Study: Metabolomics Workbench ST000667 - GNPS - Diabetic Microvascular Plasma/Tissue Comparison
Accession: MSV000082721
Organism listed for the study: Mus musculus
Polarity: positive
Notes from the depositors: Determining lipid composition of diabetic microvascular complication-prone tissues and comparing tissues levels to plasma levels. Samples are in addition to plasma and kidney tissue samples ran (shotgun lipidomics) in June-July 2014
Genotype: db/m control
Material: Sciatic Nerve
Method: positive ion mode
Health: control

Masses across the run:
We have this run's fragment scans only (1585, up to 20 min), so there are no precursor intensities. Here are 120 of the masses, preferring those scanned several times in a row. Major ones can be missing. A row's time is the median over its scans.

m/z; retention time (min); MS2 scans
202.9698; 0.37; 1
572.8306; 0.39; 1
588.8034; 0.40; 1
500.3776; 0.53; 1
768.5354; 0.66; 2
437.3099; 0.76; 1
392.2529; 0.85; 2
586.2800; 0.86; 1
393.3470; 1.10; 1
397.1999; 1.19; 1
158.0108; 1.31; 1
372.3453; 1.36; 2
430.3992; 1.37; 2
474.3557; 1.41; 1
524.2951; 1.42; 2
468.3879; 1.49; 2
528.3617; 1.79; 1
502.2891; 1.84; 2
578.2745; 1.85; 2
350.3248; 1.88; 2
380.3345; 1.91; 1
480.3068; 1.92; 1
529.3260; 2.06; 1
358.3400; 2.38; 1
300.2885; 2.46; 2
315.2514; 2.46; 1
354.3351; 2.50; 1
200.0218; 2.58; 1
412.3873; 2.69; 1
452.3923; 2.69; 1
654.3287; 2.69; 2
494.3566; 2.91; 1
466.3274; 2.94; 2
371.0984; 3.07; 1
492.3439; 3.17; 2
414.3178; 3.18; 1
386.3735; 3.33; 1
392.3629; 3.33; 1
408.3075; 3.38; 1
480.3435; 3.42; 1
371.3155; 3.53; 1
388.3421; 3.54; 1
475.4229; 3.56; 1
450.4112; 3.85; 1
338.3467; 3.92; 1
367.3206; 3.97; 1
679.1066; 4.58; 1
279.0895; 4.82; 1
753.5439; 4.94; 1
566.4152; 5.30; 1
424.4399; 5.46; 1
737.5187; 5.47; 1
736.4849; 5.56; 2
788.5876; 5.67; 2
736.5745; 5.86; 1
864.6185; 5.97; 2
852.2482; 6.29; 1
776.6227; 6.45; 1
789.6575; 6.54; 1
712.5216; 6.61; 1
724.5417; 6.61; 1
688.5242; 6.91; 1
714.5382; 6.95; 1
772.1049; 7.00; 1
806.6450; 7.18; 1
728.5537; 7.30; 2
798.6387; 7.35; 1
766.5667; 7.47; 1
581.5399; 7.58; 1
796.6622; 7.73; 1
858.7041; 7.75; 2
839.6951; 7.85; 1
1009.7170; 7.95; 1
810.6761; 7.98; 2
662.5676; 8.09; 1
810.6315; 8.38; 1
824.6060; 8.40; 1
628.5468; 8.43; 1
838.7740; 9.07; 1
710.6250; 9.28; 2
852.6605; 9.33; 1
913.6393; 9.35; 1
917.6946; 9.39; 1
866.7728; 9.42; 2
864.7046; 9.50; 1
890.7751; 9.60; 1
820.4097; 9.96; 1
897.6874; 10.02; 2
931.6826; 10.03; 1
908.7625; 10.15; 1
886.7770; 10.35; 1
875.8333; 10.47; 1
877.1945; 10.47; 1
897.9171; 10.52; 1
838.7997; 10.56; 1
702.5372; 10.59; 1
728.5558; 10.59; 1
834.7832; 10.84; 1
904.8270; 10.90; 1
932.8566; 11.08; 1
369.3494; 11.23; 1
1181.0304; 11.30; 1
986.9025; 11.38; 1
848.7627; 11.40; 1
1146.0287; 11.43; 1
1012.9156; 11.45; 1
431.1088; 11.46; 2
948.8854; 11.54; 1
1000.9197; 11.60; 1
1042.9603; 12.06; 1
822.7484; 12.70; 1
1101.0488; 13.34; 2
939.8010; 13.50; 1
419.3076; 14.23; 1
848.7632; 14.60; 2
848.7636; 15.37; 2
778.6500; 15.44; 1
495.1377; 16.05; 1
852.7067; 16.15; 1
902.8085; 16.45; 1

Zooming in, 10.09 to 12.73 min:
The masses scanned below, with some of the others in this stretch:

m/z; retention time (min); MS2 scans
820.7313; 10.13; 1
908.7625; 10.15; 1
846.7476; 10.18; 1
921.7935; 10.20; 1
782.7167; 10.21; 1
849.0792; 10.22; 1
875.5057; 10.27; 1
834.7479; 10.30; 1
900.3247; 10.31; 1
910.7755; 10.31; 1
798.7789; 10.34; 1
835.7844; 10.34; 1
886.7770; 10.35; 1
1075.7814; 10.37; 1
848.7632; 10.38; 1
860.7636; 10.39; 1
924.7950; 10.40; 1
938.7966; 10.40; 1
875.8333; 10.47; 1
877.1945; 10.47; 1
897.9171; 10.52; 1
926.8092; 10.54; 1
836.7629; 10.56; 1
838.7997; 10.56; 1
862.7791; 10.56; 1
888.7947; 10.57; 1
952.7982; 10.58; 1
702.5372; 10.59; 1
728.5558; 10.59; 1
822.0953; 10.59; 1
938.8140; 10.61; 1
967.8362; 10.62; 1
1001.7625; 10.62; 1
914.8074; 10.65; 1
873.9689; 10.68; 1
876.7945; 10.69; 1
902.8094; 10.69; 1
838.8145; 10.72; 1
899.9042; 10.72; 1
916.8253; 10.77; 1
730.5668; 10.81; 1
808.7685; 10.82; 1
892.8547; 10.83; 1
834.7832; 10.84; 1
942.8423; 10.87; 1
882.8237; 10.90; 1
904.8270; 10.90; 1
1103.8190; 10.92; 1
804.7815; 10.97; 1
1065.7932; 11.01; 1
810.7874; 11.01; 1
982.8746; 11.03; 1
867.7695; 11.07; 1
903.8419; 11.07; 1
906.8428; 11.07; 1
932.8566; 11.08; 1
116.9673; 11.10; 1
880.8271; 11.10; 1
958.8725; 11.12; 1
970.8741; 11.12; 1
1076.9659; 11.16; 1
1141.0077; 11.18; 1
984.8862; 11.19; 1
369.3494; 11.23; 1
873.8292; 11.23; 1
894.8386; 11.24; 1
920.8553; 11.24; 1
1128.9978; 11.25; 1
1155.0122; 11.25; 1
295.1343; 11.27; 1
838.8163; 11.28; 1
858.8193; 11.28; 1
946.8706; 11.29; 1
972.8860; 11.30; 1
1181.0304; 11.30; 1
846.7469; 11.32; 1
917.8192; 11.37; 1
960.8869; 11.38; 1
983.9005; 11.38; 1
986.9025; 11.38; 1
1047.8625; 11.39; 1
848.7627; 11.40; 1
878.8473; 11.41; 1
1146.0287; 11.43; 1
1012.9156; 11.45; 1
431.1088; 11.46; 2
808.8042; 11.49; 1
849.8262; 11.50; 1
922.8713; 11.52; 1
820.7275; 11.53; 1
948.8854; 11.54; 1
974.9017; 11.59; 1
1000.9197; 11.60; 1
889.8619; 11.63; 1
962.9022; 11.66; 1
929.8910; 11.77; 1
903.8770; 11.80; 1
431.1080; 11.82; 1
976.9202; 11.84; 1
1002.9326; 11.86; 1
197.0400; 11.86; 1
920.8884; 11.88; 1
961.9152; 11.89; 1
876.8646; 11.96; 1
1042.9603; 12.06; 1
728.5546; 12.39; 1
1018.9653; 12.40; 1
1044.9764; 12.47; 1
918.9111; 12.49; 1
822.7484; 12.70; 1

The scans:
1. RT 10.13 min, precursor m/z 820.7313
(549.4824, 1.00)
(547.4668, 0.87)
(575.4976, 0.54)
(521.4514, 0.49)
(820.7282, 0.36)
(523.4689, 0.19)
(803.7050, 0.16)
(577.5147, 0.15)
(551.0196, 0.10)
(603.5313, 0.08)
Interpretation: The ion is C51H98NO6+. A better scan would help confirm this.

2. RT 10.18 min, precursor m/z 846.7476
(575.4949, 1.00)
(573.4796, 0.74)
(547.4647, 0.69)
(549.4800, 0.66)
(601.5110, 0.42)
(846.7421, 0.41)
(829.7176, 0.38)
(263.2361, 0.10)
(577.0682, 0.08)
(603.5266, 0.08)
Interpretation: The ion is C53H100NO6+. Likely class: Glycerolipids.
Fragment ions:
263.2361 = C18H31O+
547.4647 = C34H61NO4+•
549.4800 = C34H63NO4+•
573.4796 = C36H63NO4+•
575.4949 = C36H65NO4+•
601.5110 = C38H67NO4+•

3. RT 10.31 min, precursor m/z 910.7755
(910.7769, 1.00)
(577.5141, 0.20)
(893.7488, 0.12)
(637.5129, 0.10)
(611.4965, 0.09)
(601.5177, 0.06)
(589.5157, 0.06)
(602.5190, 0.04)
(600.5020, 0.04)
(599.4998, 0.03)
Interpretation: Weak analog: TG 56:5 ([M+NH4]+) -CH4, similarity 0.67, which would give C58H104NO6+.

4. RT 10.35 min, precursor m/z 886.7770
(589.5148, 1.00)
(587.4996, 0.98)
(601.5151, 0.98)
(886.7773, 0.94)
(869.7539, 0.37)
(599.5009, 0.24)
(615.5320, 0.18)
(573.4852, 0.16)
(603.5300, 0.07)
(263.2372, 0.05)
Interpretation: Formula only (level 4): ion C56H104NO6+; adduct uncertain.
Fragment ions:
263.2372 = C18H31O+
573.4852 = C37H65O4+
599.5009 = C39H67O4+
615.5320 = C40H71O4+
886.7773 = C56H104NO6+ precursor

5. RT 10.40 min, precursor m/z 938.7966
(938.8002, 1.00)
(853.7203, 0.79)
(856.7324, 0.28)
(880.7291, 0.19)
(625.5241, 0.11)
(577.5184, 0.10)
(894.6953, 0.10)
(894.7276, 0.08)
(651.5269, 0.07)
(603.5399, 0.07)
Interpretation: Ion formula probably C60H106NO6+. The selected precursor is its M+2 isotope peak.

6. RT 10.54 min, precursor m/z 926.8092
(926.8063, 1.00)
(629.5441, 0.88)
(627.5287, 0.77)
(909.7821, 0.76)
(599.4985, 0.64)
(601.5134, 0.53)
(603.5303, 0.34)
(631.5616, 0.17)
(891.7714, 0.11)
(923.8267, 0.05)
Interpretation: Ion formula probably C59H106NO6+. The selected precursor is its M+2 isotope peak.

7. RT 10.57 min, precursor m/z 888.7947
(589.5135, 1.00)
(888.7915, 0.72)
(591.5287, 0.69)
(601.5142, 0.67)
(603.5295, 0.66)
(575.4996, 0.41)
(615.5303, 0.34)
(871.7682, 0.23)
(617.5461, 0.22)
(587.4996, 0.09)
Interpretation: Precursor ion composition C56H106NO6+; no structure assigned.

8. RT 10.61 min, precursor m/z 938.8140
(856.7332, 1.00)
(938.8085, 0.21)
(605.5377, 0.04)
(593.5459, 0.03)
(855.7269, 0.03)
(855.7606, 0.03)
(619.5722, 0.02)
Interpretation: C60H108NO6+; most likely C60H104O6 as [M+NH4]+. No structure assigned. Likely class: Glycerolipids. A better scan would help confirm this.
Fragment ions:
856.7332 = C58H96O4+•
938.8085 = C60H108NO6+ precursor

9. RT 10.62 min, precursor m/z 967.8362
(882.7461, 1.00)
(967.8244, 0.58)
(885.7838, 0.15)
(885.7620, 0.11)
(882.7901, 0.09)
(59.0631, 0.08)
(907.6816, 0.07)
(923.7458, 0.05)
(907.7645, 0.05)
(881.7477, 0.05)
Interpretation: Ion formula probably C61H111N2O6+. Another ion of the same compound would help confirm this.
Fragment ions:
882.7461 = C55H98N2O6+•
882.7901 = C57H104NO5+ loss of C4H7NO
885.7620 = C55H101N2O6+ loss of C6H10
885.7838 = C59H101N2O3+

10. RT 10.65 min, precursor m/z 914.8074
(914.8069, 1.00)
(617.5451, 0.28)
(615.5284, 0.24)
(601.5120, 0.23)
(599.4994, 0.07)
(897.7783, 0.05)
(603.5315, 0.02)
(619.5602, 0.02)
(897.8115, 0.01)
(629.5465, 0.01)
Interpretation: Level 4: C58H108NO6+.
Fragment ions:
601.5120 = C38H67NO4+•
603.5315 = C39H71O4+

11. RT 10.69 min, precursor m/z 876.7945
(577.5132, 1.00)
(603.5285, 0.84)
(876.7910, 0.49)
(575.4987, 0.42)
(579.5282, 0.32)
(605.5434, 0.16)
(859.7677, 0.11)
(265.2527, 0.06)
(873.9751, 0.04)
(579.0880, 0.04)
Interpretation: The ion is C55H106NO6+. A better scan would help confirm this. Much of the strong signal is not assigned to this ion.

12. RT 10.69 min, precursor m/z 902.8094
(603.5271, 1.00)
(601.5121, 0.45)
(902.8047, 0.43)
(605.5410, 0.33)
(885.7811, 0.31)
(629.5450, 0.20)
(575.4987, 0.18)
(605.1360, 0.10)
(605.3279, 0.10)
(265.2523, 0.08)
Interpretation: The ion is C57H108NO6+. Likely class: Glycerolipids.
Fragment ions:
265.2523 = C18H33O+
601.5121 = C38H67NO4+•
603.5271 = C38H69NO4+•
605.5410 = C38H71NO4+•

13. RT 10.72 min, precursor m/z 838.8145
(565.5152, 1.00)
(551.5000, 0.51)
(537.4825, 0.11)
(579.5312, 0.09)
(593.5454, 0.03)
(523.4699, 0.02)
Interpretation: Ion formula probably C53H108NO5+. Much of the strong signal is not assigned to this ion.

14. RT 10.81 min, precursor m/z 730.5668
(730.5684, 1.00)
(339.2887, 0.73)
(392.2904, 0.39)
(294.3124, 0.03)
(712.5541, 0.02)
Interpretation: Formula candidates: C41H81NO7P+ 0.90. Top candidate: [M+H]+ of C41H80NO7P. If C41H81NO7P+: assigned product ions: 392.2904 C20H43NO4P+, 339.2887 C21H39O3+.

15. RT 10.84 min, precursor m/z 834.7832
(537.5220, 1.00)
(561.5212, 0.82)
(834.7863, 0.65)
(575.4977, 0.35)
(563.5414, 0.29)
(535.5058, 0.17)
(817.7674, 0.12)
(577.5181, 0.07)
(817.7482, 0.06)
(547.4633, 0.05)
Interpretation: C53H104NO5+; most likely C53H100O5 as [M+NH4]+. No structure assigned. Likely class: Glycerolipids.
Fragment ions:
535.5058 = C35H67O3+
537.5220 = C35H69O3+
561.5212 = C37H69O3+
563.5414 = C37H71O3+
577.5181 = C37H69O4+
817.7674 = C53H101O5+ loss of NH3
834.7863 = C53H104NO5+ precursor

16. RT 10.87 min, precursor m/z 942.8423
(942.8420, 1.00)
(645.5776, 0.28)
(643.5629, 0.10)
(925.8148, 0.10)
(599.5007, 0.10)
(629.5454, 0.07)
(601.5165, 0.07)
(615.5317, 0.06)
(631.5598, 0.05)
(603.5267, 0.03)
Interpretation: The ion is C60H112NO6+.

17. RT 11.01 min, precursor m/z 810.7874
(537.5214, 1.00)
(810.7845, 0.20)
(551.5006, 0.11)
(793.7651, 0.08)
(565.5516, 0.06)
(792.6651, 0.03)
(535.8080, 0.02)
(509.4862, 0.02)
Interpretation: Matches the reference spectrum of TG O-48:0: C51H100O5, ion [M+NH4]+. Only the total of carbons and double bonds is known. (ether triacylglycerol).
Fragment ions:
537.5214 = C35H69O3+
810.7845 = C51H104NO5+ precursor

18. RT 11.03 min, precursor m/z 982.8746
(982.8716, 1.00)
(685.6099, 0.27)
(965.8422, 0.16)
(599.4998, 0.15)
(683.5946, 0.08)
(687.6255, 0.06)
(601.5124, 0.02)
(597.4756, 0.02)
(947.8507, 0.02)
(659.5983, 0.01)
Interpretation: The ion is best explained as C63H116NO6+.
Fragment ions:
659.5983 = C43H79O4+
683.5946 = C45H79O4+
685.6099 = C45H81O4+
687.6255 = C45H83O4+
947.8507 = C63H111O5+ loss of H2O + NH3
982.8716 = C63H116NO6+ precursor

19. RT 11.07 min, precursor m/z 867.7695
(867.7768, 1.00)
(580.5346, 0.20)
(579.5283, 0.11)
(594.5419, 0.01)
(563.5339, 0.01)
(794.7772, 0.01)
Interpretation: The ion is C55H104NaO5+. Another ion of the same compound would help confirm this.

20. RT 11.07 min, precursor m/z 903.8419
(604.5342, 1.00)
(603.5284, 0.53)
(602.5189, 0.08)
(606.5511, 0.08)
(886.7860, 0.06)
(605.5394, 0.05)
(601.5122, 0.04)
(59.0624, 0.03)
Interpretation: Ion formula probably C57H111N2O5+. Another ion of the same compound would help confirm this.
Fragment ions:
604.5342 = C38H70NO4+
606.5511 = C38H72NO4+

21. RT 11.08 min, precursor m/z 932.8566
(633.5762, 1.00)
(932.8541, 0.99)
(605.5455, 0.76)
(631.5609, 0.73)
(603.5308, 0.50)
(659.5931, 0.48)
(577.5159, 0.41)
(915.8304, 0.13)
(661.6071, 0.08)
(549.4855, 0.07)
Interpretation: [M+NH4]+ of TG 56:2, C59H110O6 (rule-based lipid annotation).
Fragment ions:
549.4855 = C35H65O4+
577.5159 = C37H69O4+

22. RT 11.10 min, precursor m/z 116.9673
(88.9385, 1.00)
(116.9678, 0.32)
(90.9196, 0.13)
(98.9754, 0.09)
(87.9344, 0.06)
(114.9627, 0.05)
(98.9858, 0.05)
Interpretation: Likely inorganic or metal-containing ion.

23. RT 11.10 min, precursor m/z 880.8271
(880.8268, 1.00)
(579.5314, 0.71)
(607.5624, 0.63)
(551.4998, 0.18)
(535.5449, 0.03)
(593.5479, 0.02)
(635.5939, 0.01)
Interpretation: Level 3: TG 52:0 | C55H106O6 | [M+NH4]+.
Fragment ions:
579.5314 = C37H71O4+
607.5624 = C39H75O4+
880.8268 = C55H110NO6+ precursor

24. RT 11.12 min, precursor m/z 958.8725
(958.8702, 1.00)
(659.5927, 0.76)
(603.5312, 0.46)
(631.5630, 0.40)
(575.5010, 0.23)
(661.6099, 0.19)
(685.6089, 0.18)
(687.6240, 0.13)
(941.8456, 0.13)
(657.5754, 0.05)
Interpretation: [M+NH4]+ of TG 58:3, C61H112O6 (rule-based lipid annotation).
Fragment ions:
575.5010 = C37H67O4+
603.5312 = C39H71O4+
631.5630 = C41H75O4+
661.6099 = C43H81O4+
685.6089 = C45H81O4+
958.8702 = C61H116NO6+ precursor

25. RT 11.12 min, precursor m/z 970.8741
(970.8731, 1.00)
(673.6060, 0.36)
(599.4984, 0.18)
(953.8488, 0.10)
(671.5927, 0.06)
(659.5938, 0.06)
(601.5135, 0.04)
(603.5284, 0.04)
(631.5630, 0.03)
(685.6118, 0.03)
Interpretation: The ion is C62H116NO6+. Likely class: Glycerolipids.
Fragment ions:
631.5630 = C41H75O4+
659.5938 = C43H79O4+
673.6060 = C43H79NO4+•
685.6118 = C45H81O4+
953.8488 = C62H113O6+ loss of NH3
970.8731 = C62H116NO6+ precursor

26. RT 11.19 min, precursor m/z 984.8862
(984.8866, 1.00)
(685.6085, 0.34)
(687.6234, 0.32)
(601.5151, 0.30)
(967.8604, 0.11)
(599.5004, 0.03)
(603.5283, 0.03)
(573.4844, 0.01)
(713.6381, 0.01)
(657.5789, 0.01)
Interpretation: Precursor ion composition C63H118NO6+; no structure assigned.
Fragment ions:
573.4844 = C37H65O4+
599.5004 = C39H67O4+
984.8866 = C63H118NO6+ precursor

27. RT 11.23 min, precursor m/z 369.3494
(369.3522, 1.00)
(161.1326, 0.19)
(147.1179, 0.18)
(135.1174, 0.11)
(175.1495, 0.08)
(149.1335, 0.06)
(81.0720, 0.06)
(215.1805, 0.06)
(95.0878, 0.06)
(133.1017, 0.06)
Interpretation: The ion is C27H45+. Likely class: Steroids and steroid derivatives.
Fragment ions:
133.1017 = C10H13+
135.1174 = C10H15+
147.1179 = C11H15+
149.1335 = C11H17+
161.1326 = C12H17+
175.1495 = C13H19+
215.1805 = C16H23+
369.3522 = C27H45+ precursor

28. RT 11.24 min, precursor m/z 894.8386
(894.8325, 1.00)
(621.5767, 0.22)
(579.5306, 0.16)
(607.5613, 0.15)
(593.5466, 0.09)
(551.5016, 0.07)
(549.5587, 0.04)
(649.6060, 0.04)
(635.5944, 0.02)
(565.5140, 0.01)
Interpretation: Level 3: TG 53:0 | C56H108O6 | [M+NH4]+.
Fragment ions:
549.5587 = C37H73O2+
551.5016 = C35H67O4+
635.5944 = C41H79O4+

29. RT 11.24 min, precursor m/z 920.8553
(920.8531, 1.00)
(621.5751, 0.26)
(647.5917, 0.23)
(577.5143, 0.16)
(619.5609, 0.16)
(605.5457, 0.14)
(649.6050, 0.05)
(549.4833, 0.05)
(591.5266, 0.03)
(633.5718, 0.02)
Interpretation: Level 4: C58H114NO6+.
Fragment ions:
591.5266 = C37H69NO4+•

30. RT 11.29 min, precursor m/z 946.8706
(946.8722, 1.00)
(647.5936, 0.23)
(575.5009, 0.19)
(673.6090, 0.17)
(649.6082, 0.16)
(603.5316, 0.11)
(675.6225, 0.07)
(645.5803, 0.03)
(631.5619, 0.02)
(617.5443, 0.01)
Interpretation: triacylglycerol; TG 57:2; C60H112O6; [M+NH4]+.
Fragment ions:
575.5009 = C37H67O4+
603.5316 = C39H71O4+
645.5803 = C42H77O4+
647.5936 = C42H79O4+
673.6090 = C44H81O4+
946.8722 = C60H116NO6+ precursor

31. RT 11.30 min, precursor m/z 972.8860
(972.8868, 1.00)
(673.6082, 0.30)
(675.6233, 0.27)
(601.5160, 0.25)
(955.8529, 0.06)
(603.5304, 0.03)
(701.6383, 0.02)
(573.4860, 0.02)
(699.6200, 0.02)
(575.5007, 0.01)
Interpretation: Lipid: TG 59:3 (C62H114O6, [M+NH4]+).
Fragment ions:
573.4860 = C37H65O4+
575.5007 = C37H67O4+
601.5160 = C39H69O4+
972.8868 = C62H118NO6+ precursor

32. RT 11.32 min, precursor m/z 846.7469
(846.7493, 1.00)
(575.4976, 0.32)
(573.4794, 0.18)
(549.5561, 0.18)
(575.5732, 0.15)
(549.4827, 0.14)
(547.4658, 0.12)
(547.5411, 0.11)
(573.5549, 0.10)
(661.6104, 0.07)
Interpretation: The ion is C53H100NO6+. A better scan would help confirm this.

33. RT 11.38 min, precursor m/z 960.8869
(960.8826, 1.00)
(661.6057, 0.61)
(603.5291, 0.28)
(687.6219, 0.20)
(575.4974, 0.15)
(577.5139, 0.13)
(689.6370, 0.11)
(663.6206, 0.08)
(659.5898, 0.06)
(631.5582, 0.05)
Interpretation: Precursor ion composition C61H118NO6+; no structure assigned.
Fragment ions:
661.6057 = C42H79NO4+•
687.6219 = C44H81NO4+•
689.6370 = C44H83NO4+•

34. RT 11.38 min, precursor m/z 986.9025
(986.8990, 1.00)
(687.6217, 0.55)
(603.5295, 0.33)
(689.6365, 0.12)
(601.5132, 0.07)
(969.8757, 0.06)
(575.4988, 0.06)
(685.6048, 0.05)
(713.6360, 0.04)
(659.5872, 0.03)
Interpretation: Level 4: C63H120NO6+.
Fragment ions:
687.6217 = C44H81NO4+•
689.6365 = C44H83NO4+•

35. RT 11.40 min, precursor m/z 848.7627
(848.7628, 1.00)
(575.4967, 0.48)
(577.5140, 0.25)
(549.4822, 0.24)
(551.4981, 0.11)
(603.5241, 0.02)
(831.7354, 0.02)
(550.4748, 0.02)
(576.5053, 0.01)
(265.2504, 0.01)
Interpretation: [M+NH4]+ of TG 50:2, C53H98O6 (rule-based lipid annotation). Sum composition; the individual chains are not resolved.

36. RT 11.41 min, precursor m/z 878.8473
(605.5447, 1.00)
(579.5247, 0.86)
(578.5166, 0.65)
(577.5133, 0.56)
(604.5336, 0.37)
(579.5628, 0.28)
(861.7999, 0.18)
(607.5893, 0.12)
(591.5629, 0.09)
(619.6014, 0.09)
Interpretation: Ion formula probably C56H112NO5+.

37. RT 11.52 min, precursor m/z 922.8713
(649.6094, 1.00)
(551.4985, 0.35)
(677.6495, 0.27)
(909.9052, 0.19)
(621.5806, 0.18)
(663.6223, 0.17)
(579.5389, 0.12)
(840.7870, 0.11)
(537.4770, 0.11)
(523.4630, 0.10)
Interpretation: triacylglycerol; TG 55:0; C58H112O6; [M+NH4]+. Only the total of carbons and double bonds is known.
Fragment ions:
579.5389 = C37H71O4+
621.5806 = C40H77O4+
649.6094 = C42H81O4+
677.6495 = C44H85O4+

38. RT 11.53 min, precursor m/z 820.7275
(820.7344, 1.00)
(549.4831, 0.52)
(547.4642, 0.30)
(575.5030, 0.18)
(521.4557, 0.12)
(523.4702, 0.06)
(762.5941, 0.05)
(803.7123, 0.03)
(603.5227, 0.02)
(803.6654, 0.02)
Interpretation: The ion is C51H98NO6+. Likely class: Glycerolipids.
Fragment ions:
521.4557 = C33H61O4+
523.4702 = C33H63O4+
547.4642 = C34H61NO4+•
575.5030 = C37H67O4+
803.7123 = C51H95O6+ loss of NH3
820.7344 = C51H98NO6+ precursor

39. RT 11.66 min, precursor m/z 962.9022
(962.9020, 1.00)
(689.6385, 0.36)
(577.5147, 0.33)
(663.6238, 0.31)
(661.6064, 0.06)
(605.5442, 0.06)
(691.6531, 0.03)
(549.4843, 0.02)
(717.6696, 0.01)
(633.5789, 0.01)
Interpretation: Lipid: TG 58:1 (C61H116O6, [M+NH4]+). Only the total of carbons and double bonds is known.
Fragment ions:
661.6064 = C42H79NO4+•
962.9020 = C61H120NO6+ precursor

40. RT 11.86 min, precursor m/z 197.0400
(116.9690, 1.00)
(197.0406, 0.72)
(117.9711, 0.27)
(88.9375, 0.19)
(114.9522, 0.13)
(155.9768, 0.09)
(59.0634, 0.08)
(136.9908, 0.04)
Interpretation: Likely inorganic or metal-containing ion.

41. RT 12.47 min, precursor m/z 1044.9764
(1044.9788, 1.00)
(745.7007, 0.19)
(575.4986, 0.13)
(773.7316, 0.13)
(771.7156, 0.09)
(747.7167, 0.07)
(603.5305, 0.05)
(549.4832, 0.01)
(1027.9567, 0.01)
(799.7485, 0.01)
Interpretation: Precursor ion composition C67H130NO6+; no structure assigned.
Fragment ions:
745.7007 = C48H91NO4+•
771.7156 = C50H93NO4+•
773.7316 = C50H95NO4+•
1027.9567 = C67H127O6+ loss of NH3
1044.9788 = C67H130NO6+ precursor

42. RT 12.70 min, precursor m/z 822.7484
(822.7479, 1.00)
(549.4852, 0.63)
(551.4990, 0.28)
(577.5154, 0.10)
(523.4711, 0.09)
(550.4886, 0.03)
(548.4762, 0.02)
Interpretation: [M+NH4]+ of TG 48:1, C51H96O6 (rule-based lipid annotation). Only the total of carbons and double bonds is known.
Fragment ions:
523.4711 = C33H63O4+
549.4852 = C35H65O4+
822.7479 = C51H100NO6+ precursor

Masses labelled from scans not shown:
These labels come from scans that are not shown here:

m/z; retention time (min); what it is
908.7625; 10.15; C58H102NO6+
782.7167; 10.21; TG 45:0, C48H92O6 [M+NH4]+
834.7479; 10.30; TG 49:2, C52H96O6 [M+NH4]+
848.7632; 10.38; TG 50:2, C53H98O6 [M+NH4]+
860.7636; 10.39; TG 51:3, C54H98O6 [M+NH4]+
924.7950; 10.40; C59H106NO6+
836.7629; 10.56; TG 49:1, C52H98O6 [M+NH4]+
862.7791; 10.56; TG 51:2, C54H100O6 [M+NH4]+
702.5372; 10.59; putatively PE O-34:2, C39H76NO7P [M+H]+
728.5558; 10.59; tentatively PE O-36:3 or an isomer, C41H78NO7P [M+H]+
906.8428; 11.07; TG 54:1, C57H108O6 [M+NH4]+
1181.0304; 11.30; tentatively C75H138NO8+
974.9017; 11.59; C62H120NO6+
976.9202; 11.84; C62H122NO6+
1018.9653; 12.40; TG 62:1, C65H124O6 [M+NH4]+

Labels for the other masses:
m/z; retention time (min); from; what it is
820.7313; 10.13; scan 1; probably C51H98NO6+
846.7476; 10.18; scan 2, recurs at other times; C53H100NO6+ (perhaps background, or a peak's tail)
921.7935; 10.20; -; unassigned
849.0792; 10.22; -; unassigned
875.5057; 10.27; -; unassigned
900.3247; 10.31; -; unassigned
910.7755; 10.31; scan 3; unassigned
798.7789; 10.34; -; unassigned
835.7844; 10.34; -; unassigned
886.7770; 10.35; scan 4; C56H104NO6+
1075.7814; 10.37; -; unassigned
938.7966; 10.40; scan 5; perhaps an isotope peak of C60H106NO6+
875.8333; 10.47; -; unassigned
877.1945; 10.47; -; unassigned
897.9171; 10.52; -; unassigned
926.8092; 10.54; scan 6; perhaps an isotope peak of C59H106NO6+
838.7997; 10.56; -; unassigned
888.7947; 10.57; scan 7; C56H106NO6+
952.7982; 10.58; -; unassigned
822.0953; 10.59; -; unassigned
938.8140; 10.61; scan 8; probably C60H104O6 [M+NH4]+
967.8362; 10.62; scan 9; tentatively C61H111N2O6+
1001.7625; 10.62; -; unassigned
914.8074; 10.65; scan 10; C58H108NO6+
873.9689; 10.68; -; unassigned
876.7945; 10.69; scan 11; probably C55H106NO6+ (the spectrum may be mixed)
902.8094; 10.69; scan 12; C57H108NO6+
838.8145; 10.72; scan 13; tentatively C53H108NO5+ (the spectrum may be mixed)
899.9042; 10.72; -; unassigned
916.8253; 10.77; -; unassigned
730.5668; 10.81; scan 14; unassigned
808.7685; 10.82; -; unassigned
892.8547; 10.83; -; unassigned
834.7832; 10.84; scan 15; probably C53H100O5 [M+NH4]+
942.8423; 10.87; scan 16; probably C60H112NO6+
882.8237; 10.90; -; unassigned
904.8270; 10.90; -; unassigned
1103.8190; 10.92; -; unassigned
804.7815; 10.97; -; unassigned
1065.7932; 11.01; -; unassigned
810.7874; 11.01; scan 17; putatively TG O-48:0, C51H100O5 [M+NH4]+
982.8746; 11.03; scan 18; C63H116NO6+
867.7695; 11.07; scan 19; probably C55H104NaO5+
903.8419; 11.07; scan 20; tentatively C57H111N2O5+
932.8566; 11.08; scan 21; TG 56:2, C59H110O6 [M+NH4]+
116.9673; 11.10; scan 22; probably an inorganic or metal-containing ion
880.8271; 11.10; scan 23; TG 52:0, C55H106O6 [M+NH4]+
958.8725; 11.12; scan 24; TG 58:3, C61H112O6 [M+NH4]+
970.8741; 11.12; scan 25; C62H116NO6+
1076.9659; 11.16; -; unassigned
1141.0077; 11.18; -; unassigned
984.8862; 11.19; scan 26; C63H118NO6+
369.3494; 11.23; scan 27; C27H45+
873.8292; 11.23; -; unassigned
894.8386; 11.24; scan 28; TG 53:0, C56H108O6 [M+NH4]+
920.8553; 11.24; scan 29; C58H114NO6+
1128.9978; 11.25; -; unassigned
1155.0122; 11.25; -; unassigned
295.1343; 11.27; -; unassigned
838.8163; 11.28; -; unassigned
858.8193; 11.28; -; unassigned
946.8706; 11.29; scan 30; TG 57:2, C60H112O6 [M+NH4]+
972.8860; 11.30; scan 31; TG 59:3, C62H114O6 [M+NH4]+
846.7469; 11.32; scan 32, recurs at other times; probably C53H100NO6+ (perhaps background, or a peak's tail)
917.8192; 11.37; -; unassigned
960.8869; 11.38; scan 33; C61H118NO6+
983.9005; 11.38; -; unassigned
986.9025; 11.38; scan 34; C63H120NO6+
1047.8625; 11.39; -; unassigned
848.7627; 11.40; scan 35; TG 50:2, C53H98O6 [M+NH4]+
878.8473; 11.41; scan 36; tentatively C56H112NO5+
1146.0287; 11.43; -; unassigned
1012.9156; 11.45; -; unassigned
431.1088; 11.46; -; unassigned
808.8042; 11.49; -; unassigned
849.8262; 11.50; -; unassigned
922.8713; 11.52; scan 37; TG 55:0, C58H112O6 [M+NH4]+
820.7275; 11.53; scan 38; C51H98NO6+
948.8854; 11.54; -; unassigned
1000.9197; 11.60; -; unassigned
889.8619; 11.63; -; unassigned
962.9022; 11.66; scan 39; TG 58:1, C61H116O6 [M+NH4]+
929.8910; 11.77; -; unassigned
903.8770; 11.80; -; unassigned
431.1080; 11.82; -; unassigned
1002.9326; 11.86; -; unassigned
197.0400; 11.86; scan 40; probably an inorganic or metal-containing ion
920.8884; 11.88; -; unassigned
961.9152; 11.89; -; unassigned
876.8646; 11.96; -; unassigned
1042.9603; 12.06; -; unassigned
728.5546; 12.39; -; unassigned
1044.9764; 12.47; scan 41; C67H130NO6+
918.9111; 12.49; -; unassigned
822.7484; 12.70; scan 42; TG 48:1, C51H96O6 [M+NH4]+